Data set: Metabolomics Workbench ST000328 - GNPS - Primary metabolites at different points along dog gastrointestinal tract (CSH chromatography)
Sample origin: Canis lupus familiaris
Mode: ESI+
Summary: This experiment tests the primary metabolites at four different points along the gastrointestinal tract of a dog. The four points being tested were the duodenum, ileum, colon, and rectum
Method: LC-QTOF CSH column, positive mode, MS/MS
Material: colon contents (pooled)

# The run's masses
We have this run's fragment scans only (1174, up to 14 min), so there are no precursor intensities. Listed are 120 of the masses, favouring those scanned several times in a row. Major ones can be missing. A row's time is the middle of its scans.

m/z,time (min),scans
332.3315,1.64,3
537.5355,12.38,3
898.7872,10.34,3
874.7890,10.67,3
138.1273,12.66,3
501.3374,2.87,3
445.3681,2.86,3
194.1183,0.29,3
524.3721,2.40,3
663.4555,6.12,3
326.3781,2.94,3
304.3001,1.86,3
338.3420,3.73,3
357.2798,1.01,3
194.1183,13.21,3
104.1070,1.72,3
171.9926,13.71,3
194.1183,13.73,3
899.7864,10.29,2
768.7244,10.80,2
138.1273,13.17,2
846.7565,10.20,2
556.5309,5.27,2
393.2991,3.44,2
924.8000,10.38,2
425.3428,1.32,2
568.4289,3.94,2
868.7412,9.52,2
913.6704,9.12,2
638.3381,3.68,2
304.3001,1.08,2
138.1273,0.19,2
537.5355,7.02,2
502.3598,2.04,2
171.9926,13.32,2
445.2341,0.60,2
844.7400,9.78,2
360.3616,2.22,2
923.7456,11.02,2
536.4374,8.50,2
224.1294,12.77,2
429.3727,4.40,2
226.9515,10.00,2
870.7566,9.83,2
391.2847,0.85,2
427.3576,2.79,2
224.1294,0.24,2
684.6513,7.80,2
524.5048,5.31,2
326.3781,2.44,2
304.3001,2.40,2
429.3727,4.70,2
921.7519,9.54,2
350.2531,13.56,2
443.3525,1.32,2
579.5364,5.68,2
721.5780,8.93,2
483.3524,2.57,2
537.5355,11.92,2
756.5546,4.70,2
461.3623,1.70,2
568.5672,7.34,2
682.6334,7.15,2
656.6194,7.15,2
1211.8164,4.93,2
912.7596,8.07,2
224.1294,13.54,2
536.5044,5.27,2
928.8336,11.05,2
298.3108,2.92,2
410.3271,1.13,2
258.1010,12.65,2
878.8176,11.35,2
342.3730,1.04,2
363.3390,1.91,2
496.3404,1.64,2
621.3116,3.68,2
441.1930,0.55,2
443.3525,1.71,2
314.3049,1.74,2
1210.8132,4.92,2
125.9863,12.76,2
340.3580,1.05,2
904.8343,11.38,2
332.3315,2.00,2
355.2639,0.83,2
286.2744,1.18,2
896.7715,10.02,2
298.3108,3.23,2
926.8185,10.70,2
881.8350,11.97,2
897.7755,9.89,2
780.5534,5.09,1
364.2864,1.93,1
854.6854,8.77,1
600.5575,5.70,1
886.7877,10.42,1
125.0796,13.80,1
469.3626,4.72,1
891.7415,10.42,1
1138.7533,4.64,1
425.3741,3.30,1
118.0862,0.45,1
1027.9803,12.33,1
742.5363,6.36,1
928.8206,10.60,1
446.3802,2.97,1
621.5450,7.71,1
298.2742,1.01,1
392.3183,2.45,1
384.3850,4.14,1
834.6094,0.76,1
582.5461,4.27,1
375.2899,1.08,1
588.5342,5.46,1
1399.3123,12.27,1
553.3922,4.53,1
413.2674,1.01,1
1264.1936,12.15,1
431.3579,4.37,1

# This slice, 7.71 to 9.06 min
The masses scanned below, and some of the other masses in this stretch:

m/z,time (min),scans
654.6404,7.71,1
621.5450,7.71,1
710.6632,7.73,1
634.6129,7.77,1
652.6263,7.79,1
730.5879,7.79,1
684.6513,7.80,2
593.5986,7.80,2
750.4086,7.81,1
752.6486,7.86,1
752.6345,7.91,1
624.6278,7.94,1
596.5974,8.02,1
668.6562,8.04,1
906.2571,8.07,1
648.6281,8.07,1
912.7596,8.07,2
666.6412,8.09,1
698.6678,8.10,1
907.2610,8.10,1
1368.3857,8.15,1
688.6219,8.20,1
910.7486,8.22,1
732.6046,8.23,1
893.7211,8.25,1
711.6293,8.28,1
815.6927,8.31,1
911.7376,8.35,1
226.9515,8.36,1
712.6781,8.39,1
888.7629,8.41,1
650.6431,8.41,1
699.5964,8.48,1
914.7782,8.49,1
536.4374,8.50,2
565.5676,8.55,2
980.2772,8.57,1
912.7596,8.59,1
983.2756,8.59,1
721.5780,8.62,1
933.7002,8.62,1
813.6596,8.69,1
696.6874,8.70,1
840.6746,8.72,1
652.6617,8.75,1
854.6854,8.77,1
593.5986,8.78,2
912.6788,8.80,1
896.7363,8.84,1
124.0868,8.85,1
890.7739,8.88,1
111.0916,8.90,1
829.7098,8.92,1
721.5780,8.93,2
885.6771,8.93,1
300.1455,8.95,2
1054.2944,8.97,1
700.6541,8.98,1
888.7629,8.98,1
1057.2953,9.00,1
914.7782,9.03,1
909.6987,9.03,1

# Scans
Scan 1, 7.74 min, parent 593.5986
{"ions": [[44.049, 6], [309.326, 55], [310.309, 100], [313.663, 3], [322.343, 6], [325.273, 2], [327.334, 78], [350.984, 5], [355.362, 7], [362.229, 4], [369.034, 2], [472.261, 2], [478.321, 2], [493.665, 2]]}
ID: Ion C38H77N2O2+, likely [M+H]+ of C38H76N2O2; structure open. (p = 0.95). Likely class: Fatty Acyls.
Ranked candidates for C38H76N2O2 [M+H]+:
  0.52 CCCCCCCCCCCCCCCCCC(=O)NCCNC(=O)CCCCCCCCCCCCCCCCC
  0.48 something else
Fragment ions:
  327.334 = C20H43N2O+
  310.309 = C20H40NO+
  309.326 = C20H41N2+
  44.049 = C2H6N+

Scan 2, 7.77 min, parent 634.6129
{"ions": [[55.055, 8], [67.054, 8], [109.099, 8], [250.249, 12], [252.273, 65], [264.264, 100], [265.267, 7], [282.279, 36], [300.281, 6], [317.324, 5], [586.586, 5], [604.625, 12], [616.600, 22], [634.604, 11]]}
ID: Best ion formula, uncertain: C41H80NO3+. Another ion of the same compound would help confirm this. Some main peaks are unassigned, so the spectrum may be mixed.

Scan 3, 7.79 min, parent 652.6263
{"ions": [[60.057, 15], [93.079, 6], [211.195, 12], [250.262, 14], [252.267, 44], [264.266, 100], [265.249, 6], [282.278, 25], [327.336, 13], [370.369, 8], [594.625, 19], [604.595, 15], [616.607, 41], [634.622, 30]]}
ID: Probably Cer 41:1;O3, C41H81NO4, as [M+H]+. (p = 0.74).
Fragment ions:
  370.369 = C23H48NO2+
  282.278 = C18H36NO+
  264.266 = C18H34N+
  252.267 = C17H34N+

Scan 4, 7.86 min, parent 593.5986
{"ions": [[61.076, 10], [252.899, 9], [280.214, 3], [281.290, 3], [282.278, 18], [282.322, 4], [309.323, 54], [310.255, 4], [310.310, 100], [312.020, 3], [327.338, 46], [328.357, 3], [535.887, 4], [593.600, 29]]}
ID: The ion is C38H77N2O2+. (p = 1.00).
Ranked candidates for C38H76N2O2 [M+H]+:
  0.21 CCCCCCCCCCCCCCCCCC(=O)NCCNC(=O)CCCCCCCCCCCCCCCCC
  0.15 CC(C)CCCCCCCCCCCCCCC(=O)NCCNC(=O)CCCCCCCCCCCCCCC(C)C
  0.64 something else
Fragment ions:
  593.600 = C38H77N2O2+ precursor
  327.338 = C20H43N2O+
  310.310 = C20H40NO+
  282.278 = C18H36NO+
  61.076 = C2H9N2+

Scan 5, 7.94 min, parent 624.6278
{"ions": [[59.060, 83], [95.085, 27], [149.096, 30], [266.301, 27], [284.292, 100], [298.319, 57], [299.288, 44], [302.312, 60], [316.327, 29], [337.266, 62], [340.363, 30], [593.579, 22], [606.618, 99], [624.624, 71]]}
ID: Tentatively the lipid Cer 40:0;O2 (C40H81NO3, [M+H]+). Some main peaks are unassigned, so the spectrum may be mixed.

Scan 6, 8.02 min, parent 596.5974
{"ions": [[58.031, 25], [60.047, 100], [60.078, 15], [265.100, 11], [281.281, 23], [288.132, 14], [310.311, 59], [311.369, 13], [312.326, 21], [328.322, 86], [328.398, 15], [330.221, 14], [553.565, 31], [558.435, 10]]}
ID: Best ion formula, uncertain: C38H78NO3+.

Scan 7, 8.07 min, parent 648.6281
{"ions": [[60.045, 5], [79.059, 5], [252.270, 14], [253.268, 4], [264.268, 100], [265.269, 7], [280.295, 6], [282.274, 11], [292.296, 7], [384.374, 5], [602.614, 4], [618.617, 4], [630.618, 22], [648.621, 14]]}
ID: Best ion formula, uncertain: C42H82NO3+. Another ion of the same compound would help confirm this. (p = 0.69).
Fragment ions:
  648.621 = C42H82NO3+ precursor
  630.618 = C42H80NO2+ (H2O lost)
  618.617 = C41H80NO2+ (CH2O lost)
  264.268 = C18H34N+
  60.045 = C2H6NO+

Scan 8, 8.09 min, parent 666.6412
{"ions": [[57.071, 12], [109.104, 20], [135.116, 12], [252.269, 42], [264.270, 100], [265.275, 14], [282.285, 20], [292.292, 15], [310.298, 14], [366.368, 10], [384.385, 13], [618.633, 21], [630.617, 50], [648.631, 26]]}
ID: The ion is C42H84NO4+.

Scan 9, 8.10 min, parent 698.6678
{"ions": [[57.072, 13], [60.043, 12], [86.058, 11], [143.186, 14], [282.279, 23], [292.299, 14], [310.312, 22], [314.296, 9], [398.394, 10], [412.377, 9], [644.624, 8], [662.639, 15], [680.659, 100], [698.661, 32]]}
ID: The ion is C43H88NO5+.

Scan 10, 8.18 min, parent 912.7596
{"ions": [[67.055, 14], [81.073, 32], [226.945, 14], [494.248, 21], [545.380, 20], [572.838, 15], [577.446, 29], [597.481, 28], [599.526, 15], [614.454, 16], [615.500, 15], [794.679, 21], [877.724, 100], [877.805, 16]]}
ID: Best ion formula, uncertain: C57H100NO7+. The selected precursor is its M+2 isotope peak.

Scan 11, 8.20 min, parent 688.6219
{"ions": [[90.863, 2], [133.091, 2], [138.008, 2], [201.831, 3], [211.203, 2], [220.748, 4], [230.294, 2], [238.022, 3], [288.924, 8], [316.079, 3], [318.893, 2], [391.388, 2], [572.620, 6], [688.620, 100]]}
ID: Best ion formula, uncertain: C42H83NNaO4+. Another ion of the same compound would help confirm this.

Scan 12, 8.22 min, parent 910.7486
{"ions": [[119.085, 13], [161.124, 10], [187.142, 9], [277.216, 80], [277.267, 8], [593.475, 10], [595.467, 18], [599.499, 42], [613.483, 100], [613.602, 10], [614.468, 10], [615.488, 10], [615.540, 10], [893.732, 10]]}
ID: Best ion formula, uncertain: C57H100NO7+.
Fragment ions:
  615.488 = C38H65NO5+•
  613.483 = C39H65O5+
  599.499 = C39H67O4+
  595.467 = C39H63O4+
  593.475 = C36H65O6+
  277.216 = C18H29O2+
  119.085 = C9H11+

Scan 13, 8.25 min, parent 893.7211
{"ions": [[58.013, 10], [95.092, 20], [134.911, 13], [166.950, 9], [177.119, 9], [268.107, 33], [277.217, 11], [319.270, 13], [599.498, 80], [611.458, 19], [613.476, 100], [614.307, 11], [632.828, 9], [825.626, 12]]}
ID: Best ion formula, uncertain: C57H97O7+. Another ion of the same compound would help confirm this. Some main peaks are unassigned, so the spectrum may be mixed.

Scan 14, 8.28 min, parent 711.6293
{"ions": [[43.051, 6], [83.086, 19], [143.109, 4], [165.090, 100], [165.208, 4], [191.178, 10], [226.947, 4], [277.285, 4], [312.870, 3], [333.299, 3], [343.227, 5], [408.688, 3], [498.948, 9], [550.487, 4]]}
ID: Best ion formula, uncertain: C47H83O4+. (p = 0.72).
Fragment ions:
  343.227 = C22H31O3+
  191.178 = C14H23+
  165.090 = C10H13O2+
  83.086 = C6H11+

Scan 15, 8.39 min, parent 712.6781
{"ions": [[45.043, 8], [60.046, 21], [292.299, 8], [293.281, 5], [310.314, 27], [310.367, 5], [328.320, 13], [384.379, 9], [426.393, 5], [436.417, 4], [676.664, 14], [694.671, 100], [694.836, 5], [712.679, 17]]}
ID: Candidate ion formulas, none certain: C44H90NO5+ 0.70. Top candidate: [M+H]+ of C44H89NO5. Assuming C44H90NO5+: assigned product ions: 694.671 C44H88NO4+, 426.393 C26H52NO3+, 328.320 C20H42NO2+, 293.281 C20H37O+, 292.299 C20H38N+. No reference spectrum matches.

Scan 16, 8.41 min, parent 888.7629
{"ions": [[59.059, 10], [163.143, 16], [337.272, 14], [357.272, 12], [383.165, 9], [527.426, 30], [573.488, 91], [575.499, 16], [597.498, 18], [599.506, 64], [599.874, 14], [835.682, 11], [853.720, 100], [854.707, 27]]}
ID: Best ion formula, uncertain: C55H102NO7+. (p = 0.54).
Fragment ions:
  853.720 = C55H97O6+ (H2O + NH3 lost)
  599.506 = C39H67O4+
  575.499 = C37H67O4+
  573.488 = C37H65O4+
  527.426 = C31H59O6+
  337.272 = C21H37O3+

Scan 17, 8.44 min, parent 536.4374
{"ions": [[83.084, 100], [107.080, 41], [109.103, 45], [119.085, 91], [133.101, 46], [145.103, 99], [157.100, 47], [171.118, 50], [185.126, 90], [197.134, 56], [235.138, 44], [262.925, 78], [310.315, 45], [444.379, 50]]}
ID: Fragments with one fitting formula: 157.100 C12H13+, 133.101 C10H13+, 119.085 C9H11+. Formula: undetermined. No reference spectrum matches.

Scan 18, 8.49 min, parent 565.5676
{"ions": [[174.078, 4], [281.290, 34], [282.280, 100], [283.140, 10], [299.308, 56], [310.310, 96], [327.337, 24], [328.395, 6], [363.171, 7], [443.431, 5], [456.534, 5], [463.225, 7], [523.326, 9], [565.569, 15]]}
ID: Likely N-[2-(hexadecanoylamino)ethyl]octadecanamide, CCCCCCCCCCCCCCCCCC(=O)NCCNC(=O)CCCCCCCCCCCCCCC or a close isomer (C36H72N2O2, [M+H]+). This scan alone may not settle the call. (p = 0.74).
Fragment ions:
  565.569 = C36H73N2O2+ precursor
  327.337 = C20H43N2O+
  310.310 = C20H40NO+
  282.280 = C18H36NO+

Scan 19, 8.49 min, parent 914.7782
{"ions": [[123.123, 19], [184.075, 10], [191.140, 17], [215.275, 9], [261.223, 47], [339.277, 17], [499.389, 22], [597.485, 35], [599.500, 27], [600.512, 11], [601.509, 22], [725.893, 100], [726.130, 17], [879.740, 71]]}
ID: Best ion formula, uncertain: C57H104NO7+. The call may need more than this one scan. (p = 0.62).
Fragment ions:
  879.740 = C57H99O6+ (H2O + NH3 lost)
  601.509 = C38H67NO4+•
  600.512 = C39H68O4+•
  599.500 = C39H67O4+
  597.485 = C39H65O4+
  499.389 = C36H51O+

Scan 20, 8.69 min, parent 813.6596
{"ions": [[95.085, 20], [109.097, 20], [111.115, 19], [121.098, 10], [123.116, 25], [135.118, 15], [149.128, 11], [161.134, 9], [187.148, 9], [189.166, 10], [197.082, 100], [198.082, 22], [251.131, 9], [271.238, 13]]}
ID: Fragments with one fitting formula: 95.085 C7H11+. Formula: undetermined. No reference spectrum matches.

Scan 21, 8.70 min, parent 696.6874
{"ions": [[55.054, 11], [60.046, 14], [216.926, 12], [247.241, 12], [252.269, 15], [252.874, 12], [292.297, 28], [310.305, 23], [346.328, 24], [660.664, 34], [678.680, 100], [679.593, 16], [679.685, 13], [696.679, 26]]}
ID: Neutral losses: 2 H2O to 660.664. Fragments with one fitting formula: 55.054 C4H7+. Formula: undetermined. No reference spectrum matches.

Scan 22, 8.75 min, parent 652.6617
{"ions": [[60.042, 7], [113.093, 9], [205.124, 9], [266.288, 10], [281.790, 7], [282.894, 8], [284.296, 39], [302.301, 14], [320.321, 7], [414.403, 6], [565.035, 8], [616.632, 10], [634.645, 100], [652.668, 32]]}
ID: Candidate ion formulas, none certain: C42H86NO3+ 0.20. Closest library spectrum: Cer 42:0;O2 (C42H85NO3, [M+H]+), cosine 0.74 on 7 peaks; too weak to name it.

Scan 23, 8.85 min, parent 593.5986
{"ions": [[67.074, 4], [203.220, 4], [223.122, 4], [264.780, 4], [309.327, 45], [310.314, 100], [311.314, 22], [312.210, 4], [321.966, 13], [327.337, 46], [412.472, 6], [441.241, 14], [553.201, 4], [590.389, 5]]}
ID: The ion is C38H77N2O2+. This scan alone may not settle the call. Some main peaks are unassigned, so the spectrum may be mixed.

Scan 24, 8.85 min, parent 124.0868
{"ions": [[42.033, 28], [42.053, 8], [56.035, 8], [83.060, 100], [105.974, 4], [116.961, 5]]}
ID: The ion is C6H10N3+. (p = 1.00).
Fragment ions:
  83.060 = C4H7N2+ (C2H3N lost)
  42.033 = C2H4N+ (C4H6N2 lost)

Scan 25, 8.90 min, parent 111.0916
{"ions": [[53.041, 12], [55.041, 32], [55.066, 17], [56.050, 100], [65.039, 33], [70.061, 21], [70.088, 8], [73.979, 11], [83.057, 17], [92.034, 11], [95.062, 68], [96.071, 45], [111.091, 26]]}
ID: The ion is C6H11N2+. Some main peaks are unassigned, so the spectrum may be mixed.

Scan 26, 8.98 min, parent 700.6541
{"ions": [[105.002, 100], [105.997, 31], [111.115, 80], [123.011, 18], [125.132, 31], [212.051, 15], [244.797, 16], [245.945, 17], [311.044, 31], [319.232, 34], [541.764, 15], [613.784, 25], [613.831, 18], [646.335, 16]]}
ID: Best ion formula, uncertain: C44H87NNaO3+. Another ion of the same compound would help confirm this.

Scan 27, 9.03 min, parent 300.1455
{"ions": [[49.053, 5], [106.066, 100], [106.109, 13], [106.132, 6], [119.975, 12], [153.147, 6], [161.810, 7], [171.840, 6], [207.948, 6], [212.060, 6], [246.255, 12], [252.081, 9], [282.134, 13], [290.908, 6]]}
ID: Neutral losses: H2O to 282.134. Candidate ion formulas, none certain: C14H22NO6+ 0.52. Top candidate: [M+H]+ of C14H21NO6. Assuming C14H22NO6+: assigned ions: 282.134 C14H20NO5+, 106.066 C7H8N+. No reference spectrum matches.

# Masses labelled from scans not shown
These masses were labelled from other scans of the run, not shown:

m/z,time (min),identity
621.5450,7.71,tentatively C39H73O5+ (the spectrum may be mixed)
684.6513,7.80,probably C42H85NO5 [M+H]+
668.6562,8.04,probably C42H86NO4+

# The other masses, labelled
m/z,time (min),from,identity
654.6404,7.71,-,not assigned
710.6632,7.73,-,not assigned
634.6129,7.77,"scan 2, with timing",probably [M+H-H2O]+ of the molecule that gives 652.6263 (likely Cer 41:1;O3)
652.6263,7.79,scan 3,"likely Cer 41:1;O3, C41H81NO4 [M+H]+"
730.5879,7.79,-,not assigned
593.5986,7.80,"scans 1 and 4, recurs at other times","probably C38H76N2O2 [M+H]+ (perhaps background, or a peak's tail)"
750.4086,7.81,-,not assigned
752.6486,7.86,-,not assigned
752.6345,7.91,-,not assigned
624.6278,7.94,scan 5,"tentatively Cer 40:0;O2, C40H81NO3 [M+H]+ (the spectrum may be mixed)"
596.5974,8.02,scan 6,tentatively C38H78NO3+
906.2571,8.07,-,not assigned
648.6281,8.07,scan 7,tentatively C42H82NO3+
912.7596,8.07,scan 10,perhaps an isotope peak of C57H100NO7+
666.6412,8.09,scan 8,probably C42H84NO4+
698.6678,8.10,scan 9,probably C43H88NO5+
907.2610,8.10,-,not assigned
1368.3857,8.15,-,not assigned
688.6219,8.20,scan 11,tentatively C42H83NNaO4+
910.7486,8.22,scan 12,tentatively C57H100NO7+
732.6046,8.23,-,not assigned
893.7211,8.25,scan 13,tentatively C57H97O7+ (the spectrum may be mixed)
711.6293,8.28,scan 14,tentatively C47H83O4+
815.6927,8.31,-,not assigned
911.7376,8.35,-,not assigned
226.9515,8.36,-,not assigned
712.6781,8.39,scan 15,not assigned
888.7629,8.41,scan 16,tentatively C55H102NO7+
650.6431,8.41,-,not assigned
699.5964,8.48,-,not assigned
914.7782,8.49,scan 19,tentatively C57H104NO7+
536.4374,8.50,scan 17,not assigned
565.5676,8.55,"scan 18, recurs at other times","likely N-[2-(hexadecanoylamino)ethyl]octadecanamide or an isomer, C36H72N2O2 [M+H]+, usually a lab contaminant (perhaps background, or a peak's tail)"
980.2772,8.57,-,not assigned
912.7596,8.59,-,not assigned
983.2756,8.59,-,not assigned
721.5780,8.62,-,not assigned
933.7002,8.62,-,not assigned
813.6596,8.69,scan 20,not assigned
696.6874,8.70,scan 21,not assigned
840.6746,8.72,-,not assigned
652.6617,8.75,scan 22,not assigned
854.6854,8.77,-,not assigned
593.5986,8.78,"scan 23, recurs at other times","probably C38H77N2O2+ (the spectrum may be mixed) (perhaps background, or a peak's tail)"
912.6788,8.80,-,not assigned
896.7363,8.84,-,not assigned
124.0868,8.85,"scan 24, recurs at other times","C6H10N3+ (perhaps background, or a peak's tail)"
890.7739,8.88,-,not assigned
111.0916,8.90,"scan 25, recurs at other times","probably C6H11N2+ (the spectrum may be mixed) (perhaps background, or a peak's tail)"
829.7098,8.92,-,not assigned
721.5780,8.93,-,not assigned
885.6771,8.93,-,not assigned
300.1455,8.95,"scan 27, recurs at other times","not assigned (perhaps background, or a peak's tail)"
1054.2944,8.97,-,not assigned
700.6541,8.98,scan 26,tentatively C44H87NNaO3+
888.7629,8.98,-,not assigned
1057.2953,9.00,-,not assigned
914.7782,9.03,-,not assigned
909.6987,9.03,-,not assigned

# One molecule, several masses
- At 7.79 min, 2 masses probably come from one molecule, likely Cer 41:1;O3 (C41H81NO4): 652.6263 [M+H]+ and 634.6129 [M+H-H2O]+.